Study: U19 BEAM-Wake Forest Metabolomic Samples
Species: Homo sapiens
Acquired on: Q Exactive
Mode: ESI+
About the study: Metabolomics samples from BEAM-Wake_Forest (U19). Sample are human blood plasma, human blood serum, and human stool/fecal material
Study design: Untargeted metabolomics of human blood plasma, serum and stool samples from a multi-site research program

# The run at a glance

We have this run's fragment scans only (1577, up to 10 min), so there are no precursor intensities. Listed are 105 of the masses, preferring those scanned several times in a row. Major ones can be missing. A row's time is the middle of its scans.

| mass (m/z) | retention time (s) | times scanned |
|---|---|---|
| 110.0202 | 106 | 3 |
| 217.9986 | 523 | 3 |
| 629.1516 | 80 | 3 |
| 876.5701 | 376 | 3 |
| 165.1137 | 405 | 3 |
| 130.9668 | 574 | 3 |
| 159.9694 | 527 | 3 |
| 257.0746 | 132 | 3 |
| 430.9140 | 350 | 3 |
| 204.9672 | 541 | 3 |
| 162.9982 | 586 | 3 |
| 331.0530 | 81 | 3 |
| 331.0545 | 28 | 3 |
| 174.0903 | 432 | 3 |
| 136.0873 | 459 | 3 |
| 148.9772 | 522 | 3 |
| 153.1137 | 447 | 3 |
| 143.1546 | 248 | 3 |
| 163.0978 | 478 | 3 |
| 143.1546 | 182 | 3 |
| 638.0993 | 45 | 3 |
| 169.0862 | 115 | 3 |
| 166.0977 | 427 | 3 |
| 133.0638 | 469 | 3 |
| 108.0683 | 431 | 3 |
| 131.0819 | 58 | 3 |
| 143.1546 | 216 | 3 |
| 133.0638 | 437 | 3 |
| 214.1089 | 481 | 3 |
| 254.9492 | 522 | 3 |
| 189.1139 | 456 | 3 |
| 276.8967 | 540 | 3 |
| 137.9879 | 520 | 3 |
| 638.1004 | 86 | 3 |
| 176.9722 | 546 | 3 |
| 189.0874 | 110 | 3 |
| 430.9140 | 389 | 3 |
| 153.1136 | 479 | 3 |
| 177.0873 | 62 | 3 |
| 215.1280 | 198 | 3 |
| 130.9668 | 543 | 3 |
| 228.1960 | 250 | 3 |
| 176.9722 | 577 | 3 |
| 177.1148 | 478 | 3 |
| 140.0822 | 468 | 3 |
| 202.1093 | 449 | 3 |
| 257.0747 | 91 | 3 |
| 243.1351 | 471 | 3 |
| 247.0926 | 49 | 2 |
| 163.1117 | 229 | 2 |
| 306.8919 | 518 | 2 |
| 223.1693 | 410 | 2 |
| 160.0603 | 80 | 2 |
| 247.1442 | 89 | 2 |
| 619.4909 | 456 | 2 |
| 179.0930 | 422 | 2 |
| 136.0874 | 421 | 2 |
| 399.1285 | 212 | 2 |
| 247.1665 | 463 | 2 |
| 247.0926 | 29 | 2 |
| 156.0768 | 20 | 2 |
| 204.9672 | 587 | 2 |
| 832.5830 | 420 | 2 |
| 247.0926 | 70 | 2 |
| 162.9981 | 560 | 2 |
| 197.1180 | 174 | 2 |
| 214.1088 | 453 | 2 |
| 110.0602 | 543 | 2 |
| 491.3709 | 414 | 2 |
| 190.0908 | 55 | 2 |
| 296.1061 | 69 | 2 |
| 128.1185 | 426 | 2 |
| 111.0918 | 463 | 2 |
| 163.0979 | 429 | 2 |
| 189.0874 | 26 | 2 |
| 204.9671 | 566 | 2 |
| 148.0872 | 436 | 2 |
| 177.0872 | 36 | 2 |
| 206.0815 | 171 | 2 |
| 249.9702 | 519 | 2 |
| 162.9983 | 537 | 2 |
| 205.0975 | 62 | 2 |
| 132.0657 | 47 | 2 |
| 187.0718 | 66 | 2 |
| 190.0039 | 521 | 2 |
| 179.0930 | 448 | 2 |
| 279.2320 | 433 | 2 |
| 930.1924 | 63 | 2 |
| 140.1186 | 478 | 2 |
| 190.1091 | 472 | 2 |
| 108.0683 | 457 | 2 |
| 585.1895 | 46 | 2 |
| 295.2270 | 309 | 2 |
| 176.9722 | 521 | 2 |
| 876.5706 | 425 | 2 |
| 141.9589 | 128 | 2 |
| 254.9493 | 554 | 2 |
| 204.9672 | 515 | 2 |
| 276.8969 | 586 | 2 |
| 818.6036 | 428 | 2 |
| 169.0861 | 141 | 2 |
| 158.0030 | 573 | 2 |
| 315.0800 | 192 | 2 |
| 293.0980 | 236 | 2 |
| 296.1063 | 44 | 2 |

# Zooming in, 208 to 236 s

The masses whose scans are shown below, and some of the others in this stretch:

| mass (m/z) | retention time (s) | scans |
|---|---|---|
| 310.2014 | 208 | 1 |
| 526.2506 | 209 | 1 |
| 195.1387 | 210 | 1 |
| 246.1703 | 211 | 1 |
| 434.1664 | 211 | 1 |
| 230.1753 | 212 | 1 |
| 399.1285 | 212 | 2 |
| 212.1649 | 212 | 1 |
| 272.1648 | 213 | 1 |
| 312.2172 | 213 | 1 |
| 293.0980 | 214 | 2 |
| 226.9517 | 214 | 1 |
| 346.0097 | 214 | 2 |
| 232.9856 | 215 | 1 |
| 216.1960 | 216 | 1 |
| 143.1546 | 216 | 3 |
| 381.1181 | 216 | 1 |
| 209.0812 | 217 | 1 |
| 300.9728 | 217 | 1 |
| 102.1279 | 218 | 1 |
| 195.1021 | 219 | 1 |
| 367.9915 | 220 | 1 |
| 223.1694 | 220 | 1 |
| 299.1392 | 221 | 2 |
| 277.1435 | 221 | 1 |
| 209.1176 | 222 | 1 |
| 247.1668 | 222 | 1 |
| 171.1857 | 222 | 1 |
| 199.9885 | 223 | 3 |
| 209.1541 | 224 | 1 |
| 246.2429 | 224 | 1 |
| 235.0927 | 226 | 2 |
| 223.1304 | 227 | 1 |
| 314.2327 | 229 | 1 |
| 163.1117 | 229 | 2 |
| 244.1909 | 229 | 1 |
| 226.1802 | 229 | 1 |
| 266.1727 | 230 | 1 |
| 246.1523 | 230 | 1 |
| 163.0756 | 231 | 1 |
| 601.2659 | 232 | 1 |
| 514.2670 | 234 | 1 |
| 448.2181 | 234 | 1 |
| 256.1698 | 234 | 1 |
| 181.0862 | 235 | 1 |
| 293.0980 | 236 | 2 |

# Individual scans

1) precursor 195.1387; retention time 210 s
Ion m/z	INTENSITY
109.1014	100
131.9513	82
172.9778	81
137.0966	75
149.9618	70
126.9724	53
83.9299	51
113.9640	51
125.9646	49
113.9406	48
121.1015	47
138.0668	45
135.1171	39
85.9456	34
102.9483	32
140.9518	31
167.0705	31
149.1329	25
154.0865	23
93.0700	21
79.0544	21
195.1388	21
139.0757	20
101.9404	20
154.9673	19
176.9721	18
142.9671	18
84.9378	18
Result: C12H19O2+; most likely C12H18O2 as [M+H]+. No structure assigned. Some main peaks are unassigned, so the spectrum may be mixed.

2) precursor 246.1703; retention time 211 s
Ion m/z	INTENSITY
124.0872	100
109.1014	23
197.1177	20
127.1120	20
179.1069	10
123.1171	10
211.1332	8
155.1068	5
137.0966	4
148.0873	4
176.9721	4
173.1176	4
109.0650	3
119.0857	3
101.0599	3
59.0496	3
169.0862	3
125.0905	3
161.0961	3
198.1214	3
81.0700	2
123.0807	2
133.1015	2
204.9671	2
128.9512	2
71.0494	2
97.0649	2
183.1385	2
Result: C12H24NO4+; most likely C12H20O4 as [M+NH4]+. No structure assigned.

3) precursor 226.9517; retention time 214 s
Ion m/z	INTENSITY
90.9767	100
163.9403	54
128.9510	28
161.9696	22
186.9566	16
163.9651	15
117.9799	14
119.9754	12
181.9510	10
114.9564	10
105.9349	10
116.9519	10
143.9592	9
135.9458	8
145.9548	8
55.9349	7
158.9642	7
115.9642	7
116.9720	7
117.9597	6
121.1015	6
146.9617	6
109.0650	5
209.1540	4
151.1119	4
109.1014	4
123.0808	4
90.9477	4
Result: Likely salt cluster ion. Confidence 0.80.

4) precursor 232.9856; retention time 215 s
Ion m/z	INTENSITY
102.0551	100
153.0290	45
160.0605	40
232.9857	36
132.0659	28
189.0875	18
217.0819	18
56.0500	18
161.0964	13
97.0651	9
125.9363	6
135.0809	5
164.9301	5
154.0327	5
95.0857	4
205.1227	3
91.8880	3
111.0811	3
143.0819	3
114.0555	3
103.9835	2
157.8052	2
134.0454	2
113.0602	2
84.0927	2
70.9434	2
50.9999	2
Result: Mass differences fit SO3 to 153.0290. No confident formula. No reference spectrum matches.

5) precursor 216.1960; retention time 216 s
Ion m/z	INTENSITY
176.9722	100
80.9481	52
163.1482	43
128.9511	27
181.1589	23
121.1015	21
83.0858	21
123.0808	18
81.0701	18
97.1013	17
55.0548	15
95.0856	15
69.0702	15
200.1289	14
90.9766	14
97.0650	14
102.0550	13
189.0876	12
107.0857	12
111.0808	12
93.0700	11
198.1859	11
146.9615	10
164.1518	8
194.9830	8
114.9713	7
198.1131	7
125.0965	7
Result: Ion formula C12H26NO2+; adduct and structure open. Confidence 0.99.
Fragment ions: 198.1859 C12H24NO+ (loss of H2O) | 181.1589 C12H21O+ (loss of H2O + NH3) | 163.1482 C12H19+ (loss of 2 H2O + NH3) | 121.1015 C9H13+ | 111.0808 C7H11O+ | 107.0857 C8H11+ | 97.1013 C7H13+ | 97.0650 C6H9O+ | 95.0856 C7H11+ | 93.0700 C7H9+ | 83.0858 C6H11+ | 81.0701 C6H9+ | 69.0702 C5H9+ | 55.0548 C4H7+

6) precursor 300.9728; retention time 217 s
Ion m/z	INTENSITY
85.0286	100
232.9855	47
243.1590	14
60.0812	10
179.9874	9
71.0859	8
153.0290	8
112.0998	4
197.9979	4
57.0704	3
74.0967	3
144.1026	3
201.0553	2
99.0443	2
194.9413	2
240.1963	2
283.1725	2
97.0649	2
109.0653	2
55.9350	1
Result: Likely inorganic or metal-containing ion. This scan alone may not settle the call. Confidence 0.78.

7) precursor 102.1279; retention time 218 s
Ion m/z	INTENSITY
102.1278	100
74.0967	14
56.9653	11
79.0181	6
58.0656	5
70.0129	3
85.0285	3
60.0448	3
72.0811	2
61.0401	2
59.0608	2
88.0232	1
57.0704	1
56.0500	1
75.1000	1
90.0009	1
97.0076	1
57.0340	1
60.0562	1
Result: C6H16N+; most likely C6H15N as [M+H]+. No structure assigned.

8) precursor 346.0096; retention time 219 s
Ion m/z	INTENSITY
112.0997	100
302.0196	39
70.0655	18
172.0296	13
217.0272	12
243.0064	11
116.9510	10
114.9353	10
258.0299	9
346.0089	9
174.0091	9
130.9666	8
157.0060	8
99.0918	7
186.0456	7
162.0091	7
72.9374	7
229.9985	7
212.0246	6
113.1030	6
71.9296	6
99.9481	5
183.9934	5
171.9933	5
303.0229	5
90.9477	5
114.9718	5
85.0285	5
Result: Mass differences fit CO2 to 302.0196. Low-mass fragments fit 99.0918 C5H11N2+, 70.0655 C4H8N+. Possible markers: 70.0655 (proline immonium). No confident formula. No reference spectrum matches.

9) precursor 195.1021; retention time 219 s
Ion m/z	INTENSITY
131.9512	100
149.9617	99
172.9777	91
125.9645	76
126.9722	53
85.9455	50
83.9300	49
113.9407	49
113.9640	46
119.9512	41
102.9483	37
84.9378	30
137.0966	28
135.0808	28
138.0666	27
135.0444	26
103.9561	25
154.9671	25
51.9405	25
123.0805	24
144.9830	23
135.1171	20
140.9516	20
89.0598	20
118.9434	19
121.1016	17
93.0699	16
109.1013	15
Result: Best ion formula, uncertain: C11H15O3+. This scan alone may not settle the call. Some main peaks are unassigned, so the spectrum may be mixed.

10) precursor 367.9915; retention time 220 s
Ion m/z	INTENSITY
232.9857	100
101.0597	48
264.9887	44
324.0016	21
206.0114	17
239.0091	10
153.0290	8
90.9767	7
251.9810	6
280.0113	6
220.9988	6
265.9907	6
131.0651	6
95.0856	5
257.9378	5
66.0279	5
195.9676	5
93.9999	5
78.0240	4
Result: Mass differences fit CO2 to 324.0016. Low-mass fragments fit 101.0597 C5H9O2+. No confident formula. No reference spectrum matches.

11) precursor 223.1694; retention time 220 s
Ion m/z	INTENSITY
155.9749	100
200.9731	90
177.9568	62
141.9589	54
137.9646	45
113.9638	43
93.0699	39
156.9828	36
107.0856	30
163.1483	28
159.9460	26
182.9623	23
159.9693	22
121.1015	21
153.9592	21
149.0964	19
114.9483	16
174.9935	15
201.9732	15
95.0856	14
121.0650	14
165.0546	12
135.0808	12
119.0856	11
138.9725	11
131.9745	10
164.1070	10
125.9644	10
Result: Best ion formula, uncertain: C14H23O2+. Some main peaks are unassigned, so the spectrum may be mixed.

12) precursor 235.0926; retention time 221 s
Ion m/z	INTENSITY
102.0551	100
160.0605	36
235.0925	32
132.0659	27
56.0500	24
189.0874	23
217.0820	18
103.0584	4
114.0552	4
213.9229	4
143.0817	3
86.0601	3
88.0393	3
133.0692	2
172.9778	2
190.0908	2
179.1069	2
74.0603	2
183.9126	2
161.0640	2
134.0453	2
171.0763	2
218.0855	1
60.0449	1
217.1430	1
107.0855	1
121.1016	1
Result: [M+H]+ of C8H14N2O6, probably Ethylenediaminetriacetic acid, O=C(O)CNCCN(CC(=O)O)CC(=O)O. Confidence 0.71.
Candidates for C8H14N2O6 [M+H]+, with the chance of each: Ethylenediaminetriacetic acid, O=C(O)CNCCN(CC(=O)O)CC(=O)O: 0.71 | something else: 0.29
Fragment ions: 235.0925 precursor | 217.0820 C8H13N2O5+ (loss of H2O) | 189.0874 C7H13N2O4+ (loss of CH2O2) | 160.0605 C6H10NO4+ (loss of C2H5NO2) | 132.0659 C5H10NO3+ | 114.0552 C5H8NO2+ | 102.0551 C4H8NO2+ | 56.0500 C3H6N+

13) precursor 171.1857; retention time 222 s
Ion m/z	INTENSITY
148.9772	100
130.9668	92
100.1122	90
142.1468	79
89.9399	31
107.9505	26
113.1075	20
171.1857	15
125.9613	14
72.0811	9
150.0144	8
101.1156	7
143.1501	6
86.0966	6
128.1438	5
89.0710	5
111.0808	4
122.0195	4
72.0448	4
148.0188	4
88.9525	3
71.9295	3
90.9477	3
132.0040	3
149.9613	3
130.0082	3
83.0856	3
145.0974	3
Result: Ion formula C10H23N2+; adduct and structure open. This scan alone may not settle the call. Some main peaks are unassigned, so the spectrum may be mixed.

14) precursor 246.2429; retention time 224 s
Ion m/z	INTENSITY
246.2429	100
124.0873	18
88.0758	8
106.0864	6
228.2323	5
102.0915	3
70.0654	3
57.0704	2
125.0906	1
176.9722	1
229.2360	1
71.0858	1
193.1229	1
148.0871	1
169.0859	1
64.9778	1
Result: Ion formula C14H32NO2+; adduct and structure open. Confidence 1.00.
Fragment ions: 246.2429 precursor | 228.2323 C14H30NO+ (loss of H2O) | 71.0858 C5H11+ | 57.0704 C4H9+

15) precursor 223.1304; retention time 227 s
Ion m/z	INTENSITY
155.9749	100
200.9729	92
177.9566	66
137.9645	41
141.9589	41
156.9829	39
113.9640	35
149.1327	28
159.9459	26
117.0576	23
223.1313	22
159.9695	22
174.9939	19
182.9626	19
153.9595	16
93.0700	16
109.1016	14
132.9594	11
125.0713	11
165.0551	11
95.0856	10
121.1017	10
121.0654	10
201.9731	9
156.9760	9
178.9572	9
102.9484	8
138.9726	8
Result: Ion formula C11H20NaO3+; adduct and structure open. Another ion of the same compound would help confirm this. Some main peaks are unassigned, so the spectrum may be mixed.

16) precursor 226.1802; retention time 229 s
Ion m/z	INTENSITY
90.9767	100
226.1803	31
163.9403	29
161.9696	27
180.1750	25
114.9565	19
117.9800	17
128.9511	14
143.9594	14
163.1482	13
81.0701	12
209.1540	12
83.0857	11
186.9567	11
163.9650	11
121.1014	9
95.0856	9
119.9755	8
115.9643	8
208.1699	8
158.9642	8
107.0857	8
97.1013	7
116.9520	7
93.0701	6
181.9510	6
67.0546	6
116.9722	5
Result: Best ion formula, uncertain: C13H24NO2+. This scan alone may not settle the call. Some main peaks are unassigned, so the spectrum may be mixed.

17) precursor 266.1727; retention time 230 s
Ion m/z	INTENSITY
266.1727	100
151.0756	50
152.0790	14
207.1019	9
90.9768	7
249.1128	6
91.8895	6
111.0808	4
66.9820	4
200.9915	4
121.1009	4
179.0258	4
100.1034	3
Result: Ion formula C13H25NNaO3+; adduct and structure open. Another ion of the same compound would help confirm this.

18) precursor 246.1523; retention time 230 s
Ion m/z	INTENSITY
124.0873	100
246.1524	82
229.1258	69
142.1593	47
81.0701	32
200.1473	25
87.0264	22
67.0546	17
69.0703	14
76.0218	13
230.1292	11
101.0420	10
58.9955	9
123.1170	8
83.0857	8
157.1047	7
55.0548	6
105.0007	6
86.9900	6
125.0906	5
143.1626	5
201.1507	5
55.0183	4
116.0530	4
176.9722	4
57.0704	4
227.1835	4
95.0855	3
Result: Ion formula C12H24NO2S+; adduct and structure open. Confidence 0.99. Class: Carboxylic acids and derivatives.
Fragment ions: 246.1524 precursor | 229.1258 C12H21O2S+ (loss of NH3) | 200.1473 C11H22NS+ (loss of CH2O2) | 157.1047 C9H17S+ (loss of C3H7NO2) | 142.1593 C9H20N+ | 123.1170 C9H15+ | 116.0530 C5H10NS+ | 105.0007 C3H5O2S+ | 101.0420 C5H9S+ | 87.0264 C4H7S+ | 86.9900 C3H3OS+ | 83.0857 C6H11+ | 81.0701 C6H9+ | 76.0218 C2H6NS+ | 69.0703 C5H9+ | 67.0546 C5H7+ | 58.9955 C2H3S+ | 57.0704 C4H9+ | 55.0548 C4H7+ | 55.0183 C3H3O+

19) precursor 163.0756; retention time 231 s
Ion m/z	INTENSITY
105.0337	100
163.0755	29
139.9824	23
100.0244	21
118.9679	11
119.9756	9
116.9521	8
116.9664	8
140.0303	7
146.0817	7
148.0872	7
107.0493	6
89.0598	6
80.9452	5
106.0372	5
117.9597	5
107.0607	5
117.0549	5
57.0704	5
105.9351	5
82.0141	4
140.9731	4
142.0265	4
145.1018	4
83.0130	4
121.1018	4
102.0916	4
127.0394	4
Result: C10H11O2+; most likely C10H10O2 as [M+H]+. No structure assigned. Confidence 0.78.
Candidates for C10H10O2 [M+H]+, with the chance of each: Benzoylacetone, CC(=O)CC(=O)c1ccccc1: 0.27 | Allyl benzoate, C=CCOC(=O)c1ccccc1: 0.14 | 1-hexa-1,3,5-triynoxybutan-2-ol, C#CC#CC#COCC(O)CC: 0.08 | something else: 0.51
Fragment ions: 163.0755 precursor | 107.0493 C7H7O+ (loss of C3H4O) | 105.0337 C7H5O+ (loss of C3H6O)

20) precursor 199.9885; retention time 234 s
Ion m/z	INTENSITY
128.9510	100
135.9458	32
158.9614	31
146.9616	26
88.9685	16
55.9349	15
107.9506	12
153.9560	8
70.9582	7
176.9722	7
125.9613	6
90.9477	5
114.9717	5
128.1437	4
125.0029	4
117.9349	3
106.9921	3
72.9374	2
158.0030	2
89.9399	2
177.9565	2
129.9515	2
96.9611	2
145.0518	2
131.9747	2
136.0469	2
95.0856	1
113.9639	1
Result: Likely inorganic or metal-containing ion. Confidence 0.80.

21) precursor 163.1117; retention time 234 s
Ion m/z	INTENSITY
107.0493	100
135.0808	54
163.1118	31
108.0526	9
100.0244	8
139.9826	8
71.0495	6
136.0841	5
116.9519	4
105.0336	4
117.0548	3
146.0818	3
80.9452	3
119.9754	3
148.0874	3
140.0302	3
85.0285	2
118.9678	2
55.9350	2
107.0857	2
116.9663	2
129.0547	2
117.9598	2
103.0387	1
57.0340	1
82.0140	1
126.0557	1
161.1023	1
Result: Ion formula C11H15O+; adduct and structure open. This scan alone may not settle the call. Confidence 0.93.
Fragment ions: 163.1118 precursor | 135.0808 C9H11O+ (loss of C2H4) | 107.0493 C7H7O+ (loss of C4H8) | 71.0495 C4H7O+ (loss of C7H8)

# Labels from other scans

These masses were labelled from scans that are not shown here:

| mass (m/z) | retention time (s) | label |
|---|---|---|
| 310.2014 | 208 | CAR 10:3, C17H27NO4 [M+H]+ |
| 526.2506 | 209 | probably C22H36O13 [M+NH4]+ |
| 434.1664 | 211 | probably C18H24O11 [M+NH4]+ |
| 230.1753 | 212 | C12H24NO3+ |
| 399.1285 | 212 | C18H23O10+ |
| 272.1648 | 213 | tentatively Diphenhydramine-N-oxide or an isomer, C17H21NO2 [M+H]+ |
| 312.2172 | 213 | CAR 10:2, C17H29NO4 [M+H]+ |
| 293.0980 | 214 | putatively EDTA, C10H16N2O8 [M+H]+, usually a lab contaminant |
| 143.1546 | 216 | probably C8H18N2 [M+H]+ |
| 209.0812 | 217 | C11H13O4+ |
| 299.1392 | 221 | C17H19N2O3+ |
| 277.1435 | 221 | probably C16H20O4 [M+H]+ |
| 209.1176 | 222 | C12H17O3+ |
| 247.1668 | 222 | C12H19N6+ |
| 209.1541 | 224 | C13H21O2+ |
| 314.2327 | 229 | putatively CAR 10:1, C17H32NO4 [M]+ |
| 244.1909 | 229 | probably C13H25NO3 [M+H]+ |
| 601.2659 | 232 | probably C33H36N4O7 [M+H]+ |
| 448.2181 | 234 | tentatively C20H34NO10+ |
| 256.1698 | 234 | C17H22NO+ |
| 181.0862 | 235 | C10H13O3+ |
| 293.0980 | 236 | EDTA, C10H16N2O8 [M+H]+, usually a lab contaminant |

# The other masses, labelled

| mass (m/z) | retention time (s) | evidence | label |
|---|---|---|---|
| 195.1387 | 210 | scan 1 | probably C12H18O2 [M+H]+ (the spectrum may be mixed) |
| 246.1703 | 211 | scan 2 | probably C12H20O4 [M+NH4]+ |
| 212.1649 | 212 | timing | probably [M+NH4]+ of the molecule that gives 195.1387 (C12H18O2) |
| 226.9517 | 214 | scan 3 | probably a salt cluster ion |
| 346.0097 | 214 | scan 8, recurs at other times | unknown (perhaps background, or a peak's tail) |
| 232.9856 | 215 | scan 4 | unknown |
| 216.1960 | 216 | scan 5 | C12H26NO2+ |
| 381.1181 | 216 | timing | probably [M+H-2H2O]+ of the molecule that gives 434.1664 (C18H24O11) |
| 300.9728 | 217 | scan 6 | probably an inorganic or metal-containing ion |
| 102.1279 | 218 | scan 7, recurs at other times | probably C6H15N [M+H]+ (perhaps background, or a peak's tail) |
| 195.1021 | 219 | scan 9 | tentatively C11H15O3+ (the spectrum may be mixed) |
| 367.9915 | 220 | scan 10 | unknown |
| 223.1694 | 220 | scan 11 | tentatively C14H23O2+ (the spectrum may be mixed) |
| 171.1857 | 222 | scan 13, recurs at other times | probably C10H23N2+ (the spectrum may be mixed) (perhaps background, or a peak's tail) |
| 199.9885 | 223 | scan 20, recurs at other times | probably an inorganic or metal-containing ion (perhaps background, or a peak's tail) |
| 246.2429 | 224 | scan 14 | C14H32NO2+ |
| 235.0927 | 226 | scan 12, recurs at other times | likely Ethylenediaminetriacetic acid, C8H14N2O6 [M+H]+ (perhaps background, or a peak's tail) |
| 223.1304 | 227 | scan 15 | probably C11H20NaO3+ (the spectrum may be mixed) |
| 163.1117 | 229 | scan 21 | probably C11H15O+ |
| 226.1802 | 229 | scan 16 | tentatively C13H24NO2+ (the spectrum may be mixed) |
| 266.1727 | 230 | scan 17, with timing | probably [M+Na]+ of the molecule that gives 244.1909 (C13H25NO3) |
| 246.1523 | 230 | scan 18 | C12H24NO2S+ |
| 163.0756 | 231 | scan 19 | probably C10H10O2 [M+H]+ |
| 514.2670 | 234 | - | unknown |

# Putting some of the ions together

- At 210 s, 2 masses probably come from one molecule, C12H18O2: 195.1387 [M+H]+ and 212.1649 [M+NH4]+.
- At 211 s, 2 masses probably come from one molecule, C18H24O11: 434.1664 [M+NH4]+ and 381.1181 [M+H-2H2O]+.
- At 229 s, 2 masses probably come from one molecule, C13H25NO3: 244.1909 [M+H]+ and 266.1727 [M+Na]+.